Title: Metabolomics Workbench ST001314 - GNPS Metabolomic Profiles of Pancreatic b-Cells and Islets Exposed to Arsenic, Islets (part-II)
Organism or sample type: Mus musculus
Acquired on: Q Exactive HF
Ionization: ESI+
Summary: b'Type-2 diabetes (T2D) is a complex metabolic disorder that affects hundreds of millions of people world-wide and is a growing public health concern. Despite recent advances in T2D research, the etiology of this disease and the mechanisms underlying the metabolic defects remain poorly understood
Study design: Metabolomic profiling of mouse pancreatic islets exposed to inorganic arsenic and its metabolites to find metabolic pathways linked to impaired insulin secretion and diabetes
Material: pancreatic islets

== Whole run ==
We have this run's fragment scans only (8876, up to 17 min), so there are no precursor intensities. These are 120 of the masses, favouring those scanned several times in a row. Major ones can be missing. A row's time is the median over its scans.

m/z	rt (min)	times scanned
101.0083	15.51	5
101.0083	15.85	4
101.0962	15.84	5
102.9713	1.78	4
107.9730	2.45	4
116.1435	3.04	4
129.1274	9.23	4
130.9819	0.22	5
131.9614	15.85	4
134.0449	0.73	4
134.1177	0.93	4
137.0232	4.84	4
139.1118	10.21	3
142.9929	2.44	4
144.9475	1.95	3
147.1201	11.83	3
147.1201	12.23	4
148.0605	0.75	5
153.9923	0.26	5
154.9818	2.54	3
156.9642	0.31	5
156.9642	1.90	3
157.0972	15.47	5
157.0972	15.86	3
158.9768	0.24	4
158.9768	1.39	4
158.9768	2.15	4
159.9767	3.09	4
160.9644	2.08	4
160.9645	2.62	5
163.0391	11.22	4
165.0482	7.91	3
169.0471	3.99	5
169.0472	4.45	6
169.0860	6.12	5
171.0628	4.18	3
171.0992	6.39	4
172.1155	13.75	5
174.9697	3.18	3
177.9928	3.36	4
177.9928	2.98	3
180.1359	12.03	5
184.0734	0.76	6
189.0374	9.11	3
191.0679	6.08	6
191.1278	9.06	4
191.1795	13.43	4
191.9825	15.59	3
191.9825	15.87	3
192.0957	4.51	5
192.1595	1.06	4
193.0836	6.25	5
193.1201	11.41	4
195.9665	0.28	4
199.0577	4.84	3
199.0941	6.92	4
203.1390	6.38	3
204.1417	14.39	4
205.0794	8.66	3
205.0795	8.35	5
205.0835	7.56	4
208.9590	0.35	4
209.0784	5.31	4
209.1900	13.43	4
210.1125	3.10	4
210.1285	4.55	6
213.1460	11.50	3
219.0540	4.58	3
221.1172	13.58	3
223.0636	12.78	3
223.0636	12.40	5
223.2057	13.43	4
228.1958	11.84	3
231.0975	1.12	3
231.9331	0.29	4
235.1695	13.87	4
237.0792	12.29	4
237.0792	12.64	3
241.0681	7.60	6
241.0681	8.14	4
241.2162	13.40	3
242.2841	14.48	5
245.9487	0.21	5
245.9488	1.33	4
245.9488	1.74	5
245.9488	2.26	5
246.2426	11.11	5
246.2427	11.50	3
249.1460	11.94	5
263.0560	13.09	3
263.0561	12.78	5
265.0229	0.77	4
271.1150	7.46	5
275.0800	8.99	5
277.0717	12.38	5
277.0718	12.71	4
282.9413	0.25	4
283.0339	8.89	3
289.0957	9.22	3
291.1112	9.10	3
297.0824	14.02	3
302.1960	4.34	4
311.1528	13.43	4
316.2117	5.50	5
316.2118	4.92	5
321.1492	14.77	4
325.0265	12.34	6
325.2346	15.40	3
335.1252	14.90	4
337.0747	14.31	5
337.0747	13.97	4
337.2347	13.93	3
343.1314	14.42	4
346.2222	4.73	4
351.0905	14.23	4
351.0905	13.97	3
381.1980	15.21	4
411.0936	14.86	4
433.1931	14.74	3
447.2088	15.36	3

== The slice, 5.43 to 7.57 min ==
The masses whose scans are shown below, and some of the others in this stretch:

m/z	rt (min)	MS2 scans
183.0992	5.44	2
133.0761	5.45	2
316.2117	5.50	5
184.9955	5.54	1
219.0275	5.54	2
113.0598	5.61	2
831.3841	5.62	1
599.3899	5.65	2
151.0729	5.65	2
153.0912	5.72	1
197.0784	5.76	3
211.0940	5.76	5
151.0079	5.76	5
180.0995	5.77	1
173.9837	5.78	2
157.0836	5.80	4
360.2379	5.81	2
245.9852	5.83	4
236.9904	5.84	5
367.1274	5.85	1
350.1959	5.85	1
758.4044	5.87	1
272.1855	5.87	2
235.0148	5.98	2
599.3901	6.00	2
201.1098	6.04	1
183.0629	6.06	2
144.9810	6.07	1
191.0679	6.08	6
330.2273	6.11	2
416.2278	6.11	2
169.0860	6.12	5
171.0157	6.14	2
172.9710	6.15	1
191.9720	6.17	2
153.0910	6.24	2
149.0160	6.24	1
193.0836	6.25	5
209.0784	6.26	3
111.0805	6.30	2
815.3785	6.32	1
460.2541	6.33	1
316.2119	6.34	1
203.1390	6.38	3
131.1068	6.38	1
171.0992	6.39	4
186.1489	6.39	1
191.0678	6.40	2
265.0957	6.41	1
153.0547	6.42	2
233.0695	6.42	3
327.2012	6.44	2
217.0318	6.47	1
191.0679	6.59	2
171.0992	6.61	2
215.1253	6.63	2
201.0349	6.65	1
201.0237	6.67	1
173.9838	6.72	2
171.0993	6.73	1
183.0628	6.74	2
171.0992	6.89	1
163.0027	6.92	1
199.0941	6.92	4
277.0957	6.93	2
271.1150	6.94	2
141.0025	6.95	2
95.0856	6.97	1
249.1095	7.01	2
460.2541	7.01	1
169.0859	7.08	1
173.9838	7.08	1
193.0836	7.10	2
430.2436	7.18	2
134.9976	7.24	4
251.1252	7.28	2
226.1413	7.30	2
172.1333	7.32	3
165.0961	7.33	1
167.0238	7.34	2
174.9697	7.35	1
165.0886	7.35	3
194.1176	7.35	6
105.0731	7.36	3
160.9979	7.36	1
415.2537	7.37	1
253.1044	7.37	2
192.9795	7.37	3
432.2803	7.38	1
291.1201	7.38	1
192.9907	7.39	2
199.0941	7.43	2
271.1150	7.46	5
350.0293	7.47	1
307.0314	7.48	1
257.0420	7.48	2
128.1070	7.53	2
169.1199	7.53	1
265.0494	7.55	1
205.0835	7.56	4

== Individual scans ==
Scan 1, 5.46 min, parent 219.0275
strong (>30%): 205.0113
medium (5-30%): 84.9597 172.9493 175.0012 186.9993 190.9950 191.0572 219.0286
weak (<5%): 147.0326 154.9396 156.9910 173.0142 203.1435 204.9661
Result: Losses from the precursor: C2H4 to 190.9950. Formula candidates: C5H8N4O4P+, score 0.10.

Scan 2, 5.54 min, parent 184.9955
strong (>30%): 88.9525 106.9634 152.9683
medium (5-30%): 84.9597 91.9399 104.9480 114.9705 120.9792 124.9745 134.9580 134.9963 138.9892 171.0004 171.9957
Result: Reads as inorganic or metal-containing ion. Estimated probability 0.80.

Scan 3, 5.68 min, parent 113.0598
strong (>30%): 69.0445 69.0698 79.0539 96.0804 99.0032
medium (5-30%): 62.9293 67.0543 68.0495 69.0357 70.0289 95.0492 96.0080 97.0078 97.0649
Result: Ion C6H9O2+, likely [M+H]+ of C6H8O2; structure open.

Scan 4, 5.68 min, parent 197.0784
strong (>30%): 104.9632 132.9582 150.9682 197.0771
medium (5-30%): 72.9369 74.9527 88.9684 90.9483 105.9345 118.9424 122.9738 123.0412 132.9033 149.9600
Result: Reads as inorganic or metal-containing ion. Estimated probability 0.80.

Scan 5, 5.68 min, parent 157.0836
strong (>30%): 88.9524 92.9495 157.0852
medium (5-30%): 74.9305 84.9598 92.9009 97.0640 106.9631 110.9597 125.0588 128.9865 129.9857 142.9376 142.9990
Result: Unassigned.

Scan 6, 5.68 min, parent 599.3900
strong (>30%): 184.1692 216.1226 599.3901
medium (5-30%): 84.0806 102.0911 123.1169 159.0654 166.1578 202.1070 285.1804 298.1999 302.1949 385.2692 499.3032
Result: Best ion formula, uncertain: C31H55N2O9+. Estimated probability 0.67.
Peak formulas, by exact mass: 84.0806 C5H10N+; 102.0911 C5H12NO+; 123.1169 C9H15+; 159.0654 C7H11O4+; 184.1692 C11H22NO+; 202.1070 C9H16NO4+; 216.1226 C10H18NO4+; 285.1804 C14H25N2O4+; 302.1949 C15H28NO5+; 385.2692 C20H37N2O5+; 599.3901 C31H55N2O9+ (precursor)

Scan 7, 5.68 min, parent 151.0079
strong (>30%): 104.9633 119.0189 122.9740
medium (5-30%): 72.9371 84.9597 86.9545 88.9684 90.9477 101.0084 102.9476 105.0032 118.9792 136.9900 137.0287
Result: Reads as inorganic or metal-containing ion. Estimated probability 0.80.

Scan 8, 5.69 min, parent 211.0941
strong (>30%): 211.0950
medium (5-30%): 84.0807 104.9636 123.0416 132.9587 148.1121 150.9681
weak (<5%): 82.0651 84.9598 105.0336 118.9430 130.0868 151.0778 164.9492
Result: Not annotated.

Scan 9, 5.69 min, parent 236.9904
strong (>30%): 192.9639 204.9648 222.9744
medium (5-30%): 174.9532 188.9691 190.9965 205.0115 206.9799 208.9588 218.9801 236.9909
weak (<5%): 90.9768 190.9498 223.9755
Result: Reads as inorganic or metal-containing ion. Estimated probability 0.80.

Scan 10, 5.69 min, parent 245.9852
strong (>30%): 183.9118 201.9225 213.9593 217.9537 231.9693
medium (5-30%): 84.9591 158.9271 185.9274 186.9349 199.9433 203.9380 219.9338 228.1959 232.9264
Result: Reads as inorganic or metal-containing ion. Estimated probability 0.80.

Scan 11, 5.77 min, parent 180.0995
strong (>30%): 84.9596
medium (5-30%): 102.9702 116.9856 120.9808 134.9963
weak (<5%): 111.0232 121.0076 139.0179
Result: Ion formula C8H15NNaO2+; adduct and structure open. This ion alone may not settle the call. Some main peaks are unassigned, so the spectrum may be mixed.

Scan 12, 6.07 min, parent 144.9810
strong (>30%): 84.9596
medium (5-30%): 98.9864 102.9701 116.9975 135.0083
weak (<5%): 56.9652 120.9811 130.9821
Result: Reads as inorganic or metal-containing ion. Estimated probability 0.80.

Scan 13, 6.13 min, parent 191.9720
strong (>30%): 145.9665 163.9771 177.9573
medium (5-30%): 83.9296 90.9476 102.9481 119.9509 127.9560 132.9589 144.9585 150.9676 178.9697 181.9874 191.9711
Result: Reads as inorganic or metal-containing ion. Estimated probability 0.80.

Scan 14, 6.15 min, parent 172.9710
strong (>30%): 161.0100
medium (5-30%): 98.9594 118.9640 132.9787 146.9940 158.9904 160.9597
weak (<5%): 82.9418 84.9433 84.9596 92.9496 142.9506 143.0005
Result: Reads as inorganic or metal-containing ion. Estimated probability 0.80.

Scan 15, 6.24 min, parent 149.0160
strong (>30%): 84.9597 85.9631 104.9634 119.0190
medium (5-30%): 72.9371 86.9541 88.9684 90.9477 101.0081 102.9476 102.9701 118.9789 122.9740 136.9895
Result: Reads as inorganic or metal-containing ion. Estimated probability 0.80.

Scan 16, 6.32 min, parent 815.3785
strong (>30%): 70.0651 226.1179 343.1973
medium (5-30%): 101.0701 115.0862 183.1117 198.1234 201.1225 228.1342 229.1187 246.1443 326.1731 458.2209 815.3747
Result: Not annotated.

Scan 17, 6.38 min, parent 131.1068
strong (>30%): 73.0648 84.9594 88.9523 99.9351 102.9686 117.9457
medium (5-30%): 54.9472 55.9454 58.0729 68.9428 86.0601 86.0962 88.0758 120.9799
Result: No annotation.

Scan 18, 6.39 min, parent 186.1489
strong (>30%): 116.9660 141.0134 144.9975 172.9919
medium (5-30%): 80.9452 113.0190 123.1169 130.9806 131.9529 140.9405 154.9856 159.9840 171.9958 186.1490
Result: Best ion formula, uncertain: C10H20NO2+. Some main peaks are unassigned, so the spectrum may be mixed.

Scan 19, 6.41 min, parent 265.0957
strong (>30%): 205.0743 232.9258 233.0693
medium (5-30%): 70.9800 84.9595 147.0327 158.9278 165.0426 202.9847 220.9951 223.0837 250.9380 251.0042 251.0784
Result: Losses from the precursor: CH4O to 233.0693, C2H4O2 to 205.0743.

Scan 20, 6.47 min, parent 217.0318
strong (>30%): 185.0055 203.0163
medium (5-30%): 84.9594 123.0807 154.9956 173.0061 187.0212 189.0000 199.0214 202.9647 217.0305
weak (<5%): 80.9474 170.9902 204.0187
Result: Ion C6H10NaO7+, likely [M+Na]+ of C6H10O7; structure open. Estimated probability 0.80.
Peak formulas, by exact mass: 154.9956 C4H4NaO5+; 170.9902 C4H4NaO6+; 173.0061 C4H6NaO6+; 185.0055 C5H6NaO6+; 187.0212 C5H8NaO6+; 189.0000 C4H6NaO7+; 199.0214 C6H8NaO6+; 203.0163 C5H8NaO7+; 217.0305 C6H10NaO7+ (precursor)
Candidates for C6H10O7 [M+Na]+, with the chance of each: 2,3,4,5-tetrahydroxy-6-oxohexanoic acid, O=CC(O)C(O)C(O)C(O)C(=O)O (11%); something else (89%)

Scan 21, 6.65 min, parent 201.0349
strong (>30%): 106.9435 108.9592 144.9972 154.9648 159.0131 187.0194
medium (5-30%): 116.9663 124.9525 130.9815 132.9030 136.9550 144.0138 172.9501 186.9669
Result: Not annotated.

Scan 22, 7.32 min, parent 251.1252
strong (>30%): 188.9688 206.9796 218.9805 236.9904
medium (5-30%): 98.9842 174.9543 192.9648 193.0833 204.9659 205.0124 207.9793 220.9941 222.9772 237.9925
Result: Best ion formula, uncertain: C12H20NaO4+. This ion alone may not settle the call. Some main peaks are unassigned, so the spectrum may be mixed.

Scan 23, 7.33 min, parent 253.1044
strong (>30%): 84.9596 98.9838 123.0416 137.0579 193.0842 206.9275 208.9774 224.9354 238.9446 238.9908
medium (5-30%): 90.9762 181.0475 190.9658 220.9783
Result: Reads as inorganic or metal-containing ion. This scan alone may not settle the call. Estimated probability 0.78.

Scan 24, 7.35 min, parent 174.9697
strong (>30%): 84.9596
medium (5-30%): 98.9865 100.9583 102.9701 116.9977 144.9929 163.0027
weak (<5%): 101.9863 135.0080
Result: Reads as inorganic or metal-containing ion. Estimated probability 0.80.

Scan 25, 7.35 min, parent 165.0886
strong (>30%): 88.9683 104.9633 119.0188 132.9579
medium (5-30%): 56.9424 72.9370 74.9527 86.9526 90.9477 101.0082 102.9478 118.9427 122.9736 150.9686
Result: Reads as inorganic or metal-containing ion. Estimated probability 0.80.

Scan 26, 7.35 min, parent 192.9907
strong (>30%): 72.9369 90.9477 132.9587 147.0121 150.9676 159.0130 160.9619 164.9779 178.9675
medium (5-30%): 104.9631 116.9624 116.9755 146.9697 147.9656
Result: Reads as inorganic or metal-containing ion. Estimated probability 0.80.

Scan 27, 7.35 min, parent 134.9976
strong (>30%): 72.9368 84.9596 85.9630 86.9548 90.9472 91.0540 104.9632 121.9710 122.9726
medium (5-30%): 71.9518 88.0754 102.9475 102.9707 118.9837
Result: Reads as inorganic or metal-containing ion. Estimated probability 0.80.

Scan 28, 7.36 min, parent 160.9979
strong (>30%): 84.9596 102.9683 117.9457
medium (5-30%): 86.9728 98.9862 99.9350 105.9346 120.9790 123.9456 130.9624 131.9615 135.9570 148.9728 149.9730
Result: Reads as inorganic or metal-containing ion. Estimated probability 0.80.

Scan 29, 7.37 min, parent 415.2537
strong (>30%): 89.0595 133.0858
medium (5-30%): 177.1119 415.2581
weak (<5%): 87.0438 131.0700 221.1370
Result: [M+H]+, C18H38O10, C(COCCOCCOCCO)OCCOCCOCCOCCOCCO, Nonaethylene glycol [level 2].
Peak formulas, by exact mass: 87.0438 C4H7O2+; 89.0595 C4H9O2+ (*CCOCCO); 131.0700 C6H11O3+; 133.0858 C6H13O3+ (*CCOCCOCCO); 177.1119 C8H17O4+ (*CCOCCOCCOCCO); 415.2581 C18H39O10+ (precursor)

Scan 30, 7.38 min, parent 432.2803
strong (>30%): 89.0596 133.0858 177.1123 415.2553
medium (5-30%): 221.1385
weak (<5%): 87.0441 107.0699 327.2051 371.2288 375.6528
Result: Elutes with scan 29, and together they fit one molecule, C18H38O10, as [M+H]+ there and [M+NH4]+ here. Likely Nonaethylene glycol, OCCOCCOCCOCCOCCOCCOCCOCCOCCO (C18H38O10, [M+NH4]+). Estimated probability 0.88.
Peak formulas, by exact mass: 89.0596 C4H9O2+ (*CCOCCO); 133.0858 C6H13O3+ (*CCOCCOCCO); 177.1123 C8H17O4+ (*CCOCCOCCOCCO); 221.1385 C10H21O5+ (*CCOCCOCCOCCOCCO)
Candidates for C18H38O10 [M+NH4]+, with the chance of each: Nonaethylene glycol, OCCOCCOCCOCCOCCOCCOCCOCCOCCO (88%); something else (12%)

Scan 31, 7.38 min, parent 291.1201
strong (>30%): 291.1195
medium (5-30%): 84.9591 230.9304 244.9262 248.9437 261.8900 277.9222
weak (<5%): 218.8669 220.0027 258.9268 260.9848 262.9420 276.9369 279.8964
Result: Best ion formula, uncertain: C14H20NaO5+. This ion alone may not settle the call.

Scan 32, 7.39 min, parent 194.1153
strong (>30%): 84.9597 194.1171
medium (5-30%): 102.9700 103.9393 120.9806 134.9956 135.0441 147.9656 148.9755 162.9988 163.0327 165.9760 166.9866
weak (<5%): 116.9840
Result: Ion formula C9H17NNaO2+; adduct and structure open. This ion alone may not settle the call. Some main peaks are unassigned, so the spectrum may be mixed.

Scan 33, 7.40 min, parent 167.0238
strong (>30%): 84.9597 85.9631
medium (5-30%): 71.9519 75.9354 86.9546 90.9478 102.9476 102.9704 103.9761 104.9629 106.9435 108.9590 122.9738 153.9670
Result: Reads as inorganic or metal-containing ion. Estimated probability 0.80.

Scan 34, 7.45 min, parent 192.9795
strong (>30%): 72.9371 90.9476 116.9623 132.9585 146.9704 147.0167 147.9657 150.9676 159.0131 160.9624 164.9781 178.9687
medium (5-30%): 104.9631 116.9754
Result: Reads as inorganic or metal-containing ion. Estimated probability 0.80.

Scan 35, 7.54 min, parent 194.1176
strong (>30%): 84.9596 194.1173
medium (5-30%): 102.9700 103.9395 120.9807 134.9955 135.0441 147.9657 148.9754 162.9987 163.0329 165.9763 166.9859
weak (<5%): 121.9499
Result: Best ion formula, uncertain: C11H16NO2+. This spectrum alone may not be enough to confirm it. Some main peaks are unassigned, so the spectrum may be mixed.

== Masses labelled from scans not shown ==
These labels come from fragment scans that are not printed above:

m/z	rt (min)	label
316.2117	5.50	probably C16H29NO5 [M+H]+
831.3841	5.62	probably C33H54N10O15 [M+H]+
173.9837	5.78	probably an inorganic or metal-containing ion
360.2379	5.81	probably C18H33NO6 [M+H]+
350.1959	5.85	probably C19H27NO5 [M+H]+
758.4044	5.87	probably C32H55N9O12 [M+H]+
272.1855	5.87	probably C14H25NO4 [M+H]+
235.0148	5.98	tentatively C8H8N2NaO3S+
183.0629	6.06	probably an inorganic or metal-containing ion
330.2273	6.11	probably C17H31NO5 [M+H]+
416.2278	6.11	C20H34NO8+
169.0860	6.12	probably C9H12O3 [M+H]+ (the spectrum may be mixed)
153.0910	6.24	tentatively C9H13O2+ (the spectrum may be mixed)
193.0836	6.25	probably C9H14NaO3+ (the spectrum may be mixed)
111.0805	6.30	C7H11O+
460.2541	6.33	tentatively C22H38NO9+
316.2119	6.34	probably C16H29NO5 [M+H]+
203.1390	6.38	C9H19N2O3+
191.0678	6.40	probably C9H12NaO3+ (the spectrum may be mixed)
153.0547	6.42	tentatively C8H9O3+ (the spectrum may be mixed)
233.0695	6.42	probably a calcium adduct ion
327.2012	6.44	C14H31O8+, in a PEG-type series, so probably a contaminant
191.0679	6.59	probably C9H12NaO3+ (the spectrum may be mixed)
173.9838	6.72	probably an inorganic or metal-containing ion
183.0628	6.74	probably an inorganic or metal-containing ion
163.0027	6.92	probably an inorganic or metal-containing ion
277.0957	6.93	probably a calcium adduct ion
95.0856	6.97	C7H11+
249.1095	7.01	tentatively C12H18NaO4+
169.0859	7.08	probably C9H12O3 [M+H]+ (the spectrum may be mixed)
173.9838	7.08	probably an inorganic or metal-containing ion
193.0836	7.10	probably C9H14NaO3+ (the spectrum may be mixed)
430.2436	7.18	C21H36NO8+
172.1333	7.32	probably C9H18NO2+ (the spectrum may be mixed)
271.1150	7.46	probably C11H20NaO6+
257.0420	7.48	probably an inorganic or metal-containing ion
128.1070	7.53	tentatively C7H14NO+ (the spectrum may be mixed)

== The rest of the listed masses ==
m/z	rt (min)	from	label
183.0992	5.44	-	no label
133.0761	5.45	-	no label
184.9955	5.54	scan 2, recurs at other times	probably an inorganic or metal-containing ion (perhaps background, or a peak's tail)
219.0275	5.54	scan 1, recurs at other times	no label (perhaps background, or a peak's tail)
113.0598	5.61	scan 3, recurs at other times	probably C6H8O2 [M+H]+ (perhaps background, or a peak's tail)
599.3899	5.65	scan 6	tentatively C31H55N2O9+
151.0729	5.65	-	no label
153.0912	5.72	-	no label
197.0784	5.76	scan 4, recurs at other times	probably an inorganic or metal-containing ion (perhaps background, or a peak's tail)
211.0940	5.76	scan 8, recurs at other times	no label (perhaps background, or a peak's tail)
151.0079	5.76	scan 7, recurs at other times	probably an inorganic or metal-containing ion (perhaps background, or a peak's tail)
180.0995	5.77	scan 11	probably C8H15NNaO2+ (the spectrum may be mixed)
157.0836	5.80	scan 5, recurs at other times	no label (perhaps background, or a peak's tail)
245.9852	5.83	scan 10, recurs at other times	probably an inorganic or metal-containing ion (perhaps background, or a peak's tail)
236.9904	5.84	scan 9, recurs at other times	probably an inorganic or metal-containing ion (perhaps background, or a peak's tail)
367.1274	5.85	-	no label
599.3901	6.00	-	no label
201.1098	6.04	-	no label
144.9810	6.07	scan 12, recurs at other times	probably an inorganic or metal-containing ion (perhaps background, or a peak's tail)
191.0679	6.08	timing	probably [M+Na]+ of the molecule that gives 169.0860 (C9H12O3)
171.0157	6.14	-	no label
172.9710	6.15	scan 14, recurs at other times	probably an inorganic or metal-containing ion (perhaps background, or a peak's tail)
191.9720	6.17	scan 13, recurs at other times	probably an inorganic or metal-containing ion (perhaps background, or a peak's tail)
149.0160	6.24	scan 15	probably an inorganic or metal-containing ion
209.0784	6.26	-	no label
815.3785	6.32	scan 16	no label
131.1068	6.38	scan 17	no label
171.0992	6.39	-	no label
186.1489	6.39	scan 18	tentatively C10H20NO2+ (the spectrum may be mixed)
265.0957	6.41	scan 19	no label
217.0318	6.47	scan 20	probably C6H10O7 [M+Na]+
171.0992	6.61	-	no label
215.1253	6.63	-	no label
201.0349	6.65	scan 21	no label
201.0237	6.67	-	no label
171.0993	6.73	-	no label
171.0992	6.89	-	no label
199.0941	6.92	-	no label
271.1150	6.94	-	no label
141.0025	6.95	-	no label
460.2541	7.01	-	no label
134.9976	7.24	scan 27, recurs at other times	probably an inorganic or metal-containing ion (perhaps background, or a peak's tail)
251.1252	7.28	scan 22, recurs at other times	tentatively C12H20NaO4+ (the spectrum may be mixed) (perhaps background, or a peak's tail)
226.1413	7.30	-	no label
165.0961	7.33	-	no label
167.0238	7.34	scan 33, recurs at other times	probably an inorganic or metal-containing ion (perhaps background, or a peak's tail)
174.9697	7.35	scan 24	probably an inorganic or metal-containing ion
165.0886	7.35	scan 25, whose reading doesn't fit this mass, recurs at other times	no label (perhaps background, or a peak's tail)
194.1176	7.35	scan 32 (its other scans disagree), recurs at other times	probably C9H17NNaO2+ (the spectrum may be mixed) (perhaps background, or a peak's tail)
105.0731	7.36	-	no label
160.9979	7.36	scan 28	probably an inorganic or metal-containing ion
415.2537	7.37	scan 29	putatively Nonaethylene glycol, C18H38O10 [M+H]+, usually a lab contaminant
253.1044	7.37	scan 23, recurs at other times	probably an inorganic or metal-containing ion (perhaps background, or a peak's tail)
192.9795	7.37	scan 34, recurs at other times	probably an inorganic or metal-containing ion (perhaps background, or a peak's tail)
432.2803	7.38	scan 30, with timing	probably [M+NH4]+ of the molecule that gives 415.2537 (putatively Nonaethylene glycol), usually a lab contaminant
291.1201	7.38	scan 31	tentatively C14H20NaO5+
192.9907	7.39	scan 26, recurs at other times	probably an inorganic or metal-containing ion (perhaps background, or a peak's tail)
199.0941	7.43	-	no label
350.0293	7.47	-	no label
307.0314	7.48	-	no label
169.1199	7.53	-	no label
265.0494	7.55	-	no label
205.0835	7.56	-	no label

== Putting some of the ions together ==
- At 6.12 min, 2 masses probably come from one molecule, C9H12O3: 169.0860 [M+H]+ and 191.0679 [M+Na]+.
- At 7.37 min, 2 masses probably come from one molecule, putatively Nonaethylene glycol (C18H38O10), usually a lab contaminant: 415.2537 [M+H]+ and 432.2803 [M+NH4]+.